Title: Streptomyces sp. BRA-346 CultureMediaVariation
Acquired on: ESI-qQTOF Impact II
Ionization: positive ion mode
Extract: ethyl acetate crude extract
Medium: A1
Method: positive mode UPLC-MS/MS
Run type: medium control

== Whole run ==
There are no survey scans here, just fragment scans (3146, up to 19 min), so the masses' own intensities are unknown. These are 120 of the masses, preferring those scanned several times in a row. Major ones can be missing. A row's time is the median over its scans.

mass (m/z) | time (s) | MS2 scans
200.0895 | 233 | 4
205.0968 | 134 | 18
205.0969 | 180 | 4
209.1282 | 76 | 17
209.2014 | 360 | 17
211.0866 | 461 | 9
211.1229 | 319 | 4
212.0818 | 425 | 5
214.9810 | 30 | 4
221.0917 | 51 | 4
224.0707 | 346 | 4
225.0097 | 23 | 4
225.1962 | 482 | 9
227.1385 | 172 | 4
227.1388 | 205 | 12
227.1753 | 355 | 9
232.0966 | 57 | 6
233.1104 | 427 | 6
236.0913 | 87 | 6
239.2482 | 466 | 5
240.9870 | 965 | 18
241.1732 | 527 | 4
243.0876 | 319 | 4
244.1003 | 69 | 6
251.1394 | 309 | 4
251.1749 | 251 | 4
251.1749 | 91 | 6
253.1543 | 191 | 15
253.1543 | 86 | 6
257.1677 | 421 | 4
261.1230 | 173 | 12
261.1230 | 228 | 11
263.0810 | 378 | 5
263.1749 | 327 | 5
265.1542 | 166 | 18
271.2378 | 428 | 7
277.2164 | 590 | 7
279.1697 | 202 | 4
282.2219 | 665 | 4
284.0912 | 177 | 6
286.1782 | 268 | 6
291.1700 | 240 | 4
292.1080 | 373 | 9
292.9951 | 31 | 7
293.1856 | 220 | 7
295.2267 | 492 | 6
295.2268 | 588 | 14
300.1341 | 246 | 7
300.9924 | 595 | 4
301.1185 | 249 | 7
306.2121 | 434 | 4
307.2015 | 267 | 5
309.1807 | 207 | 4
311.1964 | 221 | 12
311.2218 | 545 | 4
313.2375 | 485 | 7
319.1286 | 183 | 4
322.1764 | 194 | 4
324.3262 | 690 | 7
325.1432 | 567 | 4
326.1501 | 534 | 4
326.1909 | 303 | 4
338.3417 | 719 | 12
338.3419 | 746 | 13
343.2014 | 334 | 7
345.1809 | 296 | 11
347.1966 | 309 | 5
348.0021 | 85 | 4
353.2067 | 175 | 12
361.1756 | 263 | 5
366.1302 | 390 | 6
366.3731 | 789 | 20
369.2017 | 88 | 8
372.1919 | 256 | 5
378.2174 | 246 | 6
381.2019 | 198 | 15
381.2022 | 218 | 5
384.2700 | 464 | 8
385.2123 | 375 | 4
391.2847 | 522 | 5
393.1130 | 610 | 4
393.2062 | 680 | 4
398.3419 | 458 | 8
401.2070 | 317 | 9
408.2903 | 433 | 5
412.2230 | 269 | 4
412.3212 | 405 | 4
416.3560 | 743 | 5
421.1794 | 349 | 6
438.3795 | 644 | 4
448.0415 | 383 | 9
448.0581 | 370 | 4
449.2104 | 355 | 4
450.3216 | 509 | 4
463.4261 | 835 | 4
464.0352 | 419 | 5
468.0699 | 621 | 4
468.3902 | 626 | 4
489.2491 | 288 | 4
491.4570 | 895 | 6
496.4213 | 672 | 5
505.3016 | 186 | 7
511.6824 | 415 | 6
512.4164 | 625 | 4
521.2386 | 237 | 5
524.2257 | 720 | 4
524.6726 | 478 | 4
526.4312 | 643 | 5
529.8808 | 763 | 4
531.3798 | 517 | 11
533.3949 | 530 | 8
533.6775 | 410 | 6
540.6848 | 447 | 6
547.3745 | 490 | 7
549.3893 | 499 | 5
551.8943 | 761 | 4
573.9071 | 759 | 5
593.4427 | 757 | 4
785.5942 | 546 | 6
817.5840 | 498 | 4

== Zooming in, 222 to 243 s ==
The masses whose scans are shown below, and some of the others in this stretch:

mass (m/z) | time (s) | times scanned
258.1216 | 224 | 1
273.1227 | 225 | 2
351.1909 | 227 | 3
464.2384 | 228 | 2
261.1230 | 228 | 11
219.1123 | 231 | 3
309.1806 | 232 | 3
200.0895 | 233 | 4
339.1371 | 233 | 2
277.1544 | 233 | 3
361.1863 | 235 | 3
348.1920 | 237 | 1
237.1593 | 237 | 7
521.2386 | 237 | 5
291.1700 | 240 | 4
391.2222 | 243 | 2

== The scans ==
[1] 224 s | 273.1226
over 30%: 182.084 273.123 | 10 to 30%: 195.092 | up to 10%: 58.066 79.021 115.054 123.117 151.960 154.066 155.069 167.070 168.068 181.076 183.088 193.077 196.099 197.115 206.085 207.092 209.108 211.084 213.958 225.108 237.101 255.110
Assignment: C15H17N2O3+; most likely C15H16N2O3 as [M+H]+. No structure assigned. Estimated probability 0.98.
Candidates for C15H16N2O3 [M+H]+, with the chance of each: 4-(9H-Pyrido[3,4-b]indol-1-yl)-1,2,4-butanetriol, OCC(O)CC(O)c1nccc2c1[nH]c1ccccc12, p=0.19 | OCC(O)C(O)Cc1nccc2c1[nH]c1ccccc12 (in silico), p=0.12 | none of these, p=0.69
Assigned peaks: m/z 58.066 C3H8N+ | m/z 115.054 C9H7+ | m/z 154.066 C11H8N+ | m/z 167.070 C9H11O3+ | m/z 168.068 C11H8N2+• | m/z 181.076 C12H9N2+ (loss of C3H8O3) | m/z 182.084 C12H10N2+• | m/z 193.077 C13H9N2+ | m/z 195.092 C13H11N2+ (loss of C2H6O3) | m/z 207.092 C14H11N2+ | m/z 209.108 C14H13N2+ (loss of CH2O2 + H2O) | m/z 273.123 precursor

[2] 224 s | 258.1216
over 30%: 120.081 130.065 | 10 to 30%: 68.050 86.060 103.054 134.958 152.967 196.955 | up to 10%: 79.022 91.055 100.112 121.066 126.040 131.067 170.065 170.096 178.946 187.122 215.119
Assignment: Best ion formula, uncertain: C14H16N3O2+. Estimated probability 0.51.
Assigned peaks: m/z 68.050 C4H6N+ | m/z 86.060 C4H8NO+ | m/z 91.055 C7H7+ | m/z 103.054 C8H7+ | m/z 120.081 C8H10N+ | m/z 130.065 C9H8N+ | m/z 215.119 C13H15N2O+ (loss of HNCO)

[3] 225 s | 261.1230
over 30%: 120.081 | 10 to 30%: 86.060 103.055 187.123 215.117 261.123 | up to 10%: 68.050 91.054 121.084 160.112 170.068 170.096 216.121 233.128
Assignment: Level 3: C14H16N2O3 | [M+H]+ | cyclo(-L-Phe-D-6-Hyp) or isomer | O=C1C(Cc2ccccc2)NC(=O)C2(O)CCCN12 The spectrum does not separate it from cyclo(Phe-4-Hyp) (O=C1NC(Cc2ccccc2)C(=O)N2CC(O)CC12).
Assigned peaks: m/z 68.050 C4H6N+ | m/z 86.060 C4H8NO+ | m/z 91.054 C7H7+ | m/z 103.055 C8H7+ | m/z 120.081 C8H10N+ | m/z 160.112 C11H14N+ | m/z 187.123 C12H15N2+ (loss of C2H2O3) | m/z 261.123 precursor

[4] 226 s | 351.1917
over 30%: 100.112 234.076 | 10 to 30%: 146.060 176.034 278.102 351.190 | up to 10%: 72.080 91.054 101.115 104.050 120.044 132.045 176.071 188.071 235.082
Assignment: Tentatively CCN(CC)CCOC(=O)c1ccc(NC(=O)CCC(=O)OC)cc1 or a related isomer (C18H26N2O5, [M+H]+). Estimated probability 0.51.
Assigned peaks: m/z 100.112 C6H14N+ | m/z 104.050 C7H6N+ | m/z 132.045 C8H6NO+ | m/z 146.060 C9H8NO+ | m/z 176.034 C9H6NO3+ | m/z 188.071 C11H10NO2+ | m/z 234.076 C12H12NO4+ | m/z 278.102 C14H16NO5+ (loss of C4H11N) | m/z 351.190 precursor

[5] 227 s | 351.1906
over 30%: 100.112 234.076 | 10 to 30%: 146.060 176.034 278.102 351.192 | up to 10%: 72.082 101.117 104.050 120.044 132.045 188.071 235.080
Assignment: Tentatively CCN(CC)CCOC(=O)c1ccc(NC(=O)CCC(=O)OC)cc1 or a related isomer (C18H26N2O5, [M+H]+). Estimated probability 0.51.
Assigned peaks: m/z 100.112 C6H14N+ | m/z 104.050 C7H6N+ | m/z 120.044 C7H6NO+ | m/z 146.060 C9H8NO+ | m/z 176.034 C9H6NO3+ | m/z 188.071 C11H10NO2+ | m/z 234.076 C12H12NO4+ | m/z 278.102 C14H16NO5+ (loss of C4H11N) | m/z 351.192 precursor

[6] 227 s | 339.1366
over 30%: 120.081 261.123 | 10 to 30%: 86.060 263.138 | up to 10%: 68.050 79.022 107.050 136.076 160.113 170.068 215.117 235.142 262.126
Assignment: Fragments with one fitting formula: 136.076 C8H10NO+, 120.081 C8H10N+, 107.050 C7H7O+, 86.060 C4H8NO+. Commonly read as 120.081 (phenylalanine immonium), though other structures fit. No confident formula. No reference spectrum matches.

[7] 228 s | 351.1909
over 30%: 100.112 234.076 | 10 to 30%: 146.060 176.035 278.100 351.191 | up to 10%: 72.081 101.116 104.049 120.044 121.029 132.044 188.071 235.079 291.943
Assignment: Tentatively CCN(CC)CCOC(=O)c1ccc(NC(=O)CCC(=O)OC)cc1 or a related isomer (C18H26N2O5, [M+H]+). Estimated probability 0.51.
Assigned peaks: m/z 100.112 C6H14N+ | m/z 104.049 C7H6N+ | m/z 120.044 C7H6NO+ | m/z 132.044 C8H6NO+ | m/z 146.060 C9H8NO+ | m/z 176.035 C9H6NO3+ | m/z 188.071 C11H10NO2+ | m/z 234.076 C12H12NO4+ | m/z 351.191 precursor

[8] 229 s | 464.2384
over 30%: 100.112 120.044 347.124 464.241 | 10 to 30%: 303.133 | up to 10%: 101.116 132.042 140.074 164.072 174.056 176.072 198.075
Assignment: Fragments with one fitting formula: 100.112 C6H14N+. Candidate ion formulas, none certain: C23H34N3O7+ 0.22. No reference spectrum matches.

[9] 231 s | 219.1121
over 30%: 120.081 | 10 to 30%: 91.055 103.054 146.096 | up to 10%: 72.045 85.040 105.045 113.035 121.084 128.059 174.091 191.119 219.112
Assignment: C12H15N2O2+; most likely C12H14N2O2 as [M+H]+. No structure assigned. Estimated probability 0.99.
Candidates for C12H14N2O2 [M+H]+, with the chance of each: Cyclo(L-Phe-Ala), CC1NC(=O)C(Cc2ccccc2)NC1=O, p=0.45 | none of these, p=0.55
Assigned peaks: m/z 91.055 C7H7+ | m/z 103.054 C8H7+ | m/z 120.081 C8H10N+ (loss of C4H5NO2) | m/z 146.096 C10H12N+ (loss of C2H3NO2) | m/z 219.112 precursor

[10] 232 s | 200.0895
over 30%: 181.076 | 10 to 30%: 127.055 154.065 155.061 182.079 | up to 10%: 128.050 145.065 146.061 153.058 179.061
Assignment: No confident formula. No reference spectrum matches.

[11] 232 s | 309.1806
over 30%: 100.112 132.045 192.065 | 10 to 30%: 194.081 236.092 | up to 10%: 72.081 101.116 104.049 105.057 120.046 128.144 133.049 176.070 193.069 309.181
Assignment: C16H25N2O4+; most likely C16H24N2O4 as [M+H]+. No structure assigned. Estimated probability 0.79.
Assigned peaks: m/z 100.112 C6H14N+ | m/z 120.046 C7H6NO+ | m/z 132.045 C8H6NO+ | m/z 176.070 C10H10NO2+ | m/z 192.065 C10H10NO3+ | m/z 194.081 C10H12NO3+ | m/z 236.092 C12H14NO4+ (loss of C4H11N) | m/z 309.181 precursor

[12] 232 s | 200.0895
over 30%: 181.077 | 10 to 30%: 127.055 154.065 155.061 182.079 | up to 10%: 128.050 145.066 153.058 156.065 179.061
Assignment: No confident formula. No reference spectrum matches.

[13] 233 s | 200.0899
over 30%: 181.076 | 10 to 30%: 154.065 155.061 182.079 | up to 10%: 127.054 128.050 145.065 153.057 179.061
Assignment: No confident formula. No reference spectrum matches.

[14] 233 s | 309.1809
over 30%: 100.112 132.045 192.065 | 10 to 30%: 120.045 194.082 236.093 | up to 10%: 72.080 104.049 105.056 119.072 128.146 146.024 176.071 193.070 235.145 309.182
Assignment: C16H25N2O4+; most likely C16H24N2O4 as [M+H]+. No structure assigned. Estimated probability 0.79. Likely class: Benzene and substituted derivatives.
Assigned peaks: m/z 100.112 C6H14N+ | m/z 105.056 C4H9O3+ | m/z 120.045 C7H6NO+ | m/z 132.045 C8H6NO+ | m/z 176.071 C10H10NO2+ | m/z 192.065 C10H10NO3+ | m/z 194.082 C10H12NO3+ | m/z 236.093 C12H14NO4+ (loss of C4H11N) | m/z 309.182 precursor

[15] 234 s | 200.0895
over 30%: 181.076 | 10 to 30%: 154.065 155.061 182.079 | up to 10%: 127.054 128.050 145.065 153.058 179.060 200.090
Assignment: No confident formula. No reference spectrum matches.

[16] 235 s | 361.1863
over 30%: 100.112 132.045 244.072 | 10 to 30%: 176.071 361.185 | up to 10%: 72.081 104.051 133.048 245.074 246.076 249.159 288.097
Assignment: C18H25N4O4+; most likely C18H24N4O4 as [M+H]+. No structure assigned. Estimated probability 0.97.
Candidates for C18H24N4O4 [M+H]+, with the chance of each: CCN(CC)CCOC(=O)c1ccc(NCn2ccc(=O)[nH]c2=O)cc1 (in silico), p=0.12 | none of these, p=0.88
Assigned peaks: m/z 72.081 C4H10N+ | m/z 100.112 C6H14N+ | m/z 132.045 C8H6NO+ | m/z 176.071 C10H10NO2+ | m/z 244.072 C12H10N3O3+ | m/z 361.185 precursor

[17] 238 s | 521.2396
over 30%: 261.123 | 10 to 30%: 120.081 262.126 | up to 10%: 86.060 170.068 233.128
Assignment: Ion formula C28H33N4O6+; adduct and structure open. Estimated probability 1.00.
Assigned peaks: m/z 86.060 C4H8NO+ | m/z 120.081 C8H10N+ | m/z 261.123 C14H17N2O3+

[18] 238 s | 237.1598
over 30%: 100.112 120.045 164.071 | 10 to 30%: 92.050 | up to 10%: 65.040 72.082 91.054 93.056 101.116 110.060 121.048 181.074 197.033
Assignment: Level 2: Procaine | C13H20N2O2 | [M+H]+ | CCN(CC)CCOC(=O)c1ccc(N)cc1 A positional isomer or stereoisomer could give the same spectrum.
Assigned peaks: m/z 72.082 C4H10N+ from *N(CC)CC | m/z 92.050 C6H6N+ | m/z 100.112 C6H14N+ | m/z 120.045 C7H6NO+ from *C(=O)c1ccc(N)cc1 | m/z 164.071 C9H10NO2+ from *CCOC(=O)c1ccc(N)cc1

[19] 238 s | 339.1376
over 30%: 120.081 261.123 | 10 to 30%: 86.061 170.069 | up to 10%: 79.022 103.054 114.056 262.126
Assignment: Candidate ion formulas, none certain: C16H23N2O4S+ 0.55. Top candidate: [M+H]+ of C16H22N2O4S. Under C16H23N2O4S+: assigned product ions: 261.123 C14H17N2O3+, 120.081 C8H10N+, 114.056 C5H8NO2+, 86.061 C4H8NO+, 79.022 C2H7OS+. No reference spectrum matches.

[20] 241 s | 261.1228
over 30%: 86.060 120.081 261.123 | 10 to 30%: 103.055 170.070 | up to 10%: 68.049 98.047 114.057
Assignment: [M+H]+ of C14H16N2O3, probably cyclo(Phe-4-Hyp), O=C1C(Cc2ccccc2)N=C(O)C2CC(O)CN12. Estimated probability 0.72.
Candidates for C14H16N2O3 [M+H]+, with the chance of each: cyclo(Phe-4-Hyp), O=C1C(Cc2ccccc2)N=C(O)C2CC(O)CN12, p=0.72 | cyclo(-L-Phe-D-6-Hyp), O=C1C(Cc2ccccc2)N=C(O)C2(O)CCCN12, p=0.10 | none of these, p=0.18
Assigned peaks: m/z 68.049 C4H6N+ | m/z 86.060 C4H8NO+ | m/z 103.055 C8H7+ | m/z 120.081 C8H10N+ phenylalanine immonium | m/z 261.123 precursor

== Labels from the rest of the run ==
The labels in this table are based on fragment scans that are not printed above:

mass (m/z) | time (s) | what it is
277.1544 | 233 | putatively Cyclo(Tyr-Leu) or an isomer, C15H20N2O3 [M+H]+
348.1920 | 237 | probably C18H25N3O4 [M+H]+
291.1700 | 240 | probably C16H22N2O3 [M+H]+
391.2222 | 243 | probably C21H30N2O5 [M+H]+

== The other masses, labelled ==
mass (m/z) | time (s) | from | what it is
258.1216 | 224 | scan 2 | tentatively C14H16N3O2+
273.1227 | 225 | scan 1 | probably C15H16N2O3 [M+H]+
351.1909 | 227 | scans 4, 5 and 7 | tentatively CCN(CC)CCOC(=O)c1ccc(NC(=O)CCC(=O)OC)cc1 or an isomer, C18H26N2O5 [M+H]+
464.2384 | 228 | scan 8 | unlabelled
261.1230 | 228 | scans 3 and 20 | likely cyclo(Phe-4-Hyp), C14H16N2O3 [M+H]+
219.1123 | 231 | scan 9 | probably C12H14N2O2 [M+H]+
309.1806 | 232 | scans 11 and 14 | probably C16H24N2O4 [M+H]+
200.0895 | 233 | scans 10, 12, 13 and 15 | unlabelled
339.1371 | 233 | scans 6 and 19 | unlabelled
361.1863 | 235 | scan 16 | probably C18H24N4O4 [M+H]+
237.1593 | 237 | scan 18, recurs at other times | putatively Procaine, C13H20N2O2 [M+H]+ (perhaps background, or a peak's tail)
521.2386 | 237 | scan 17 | C28H33N4O6+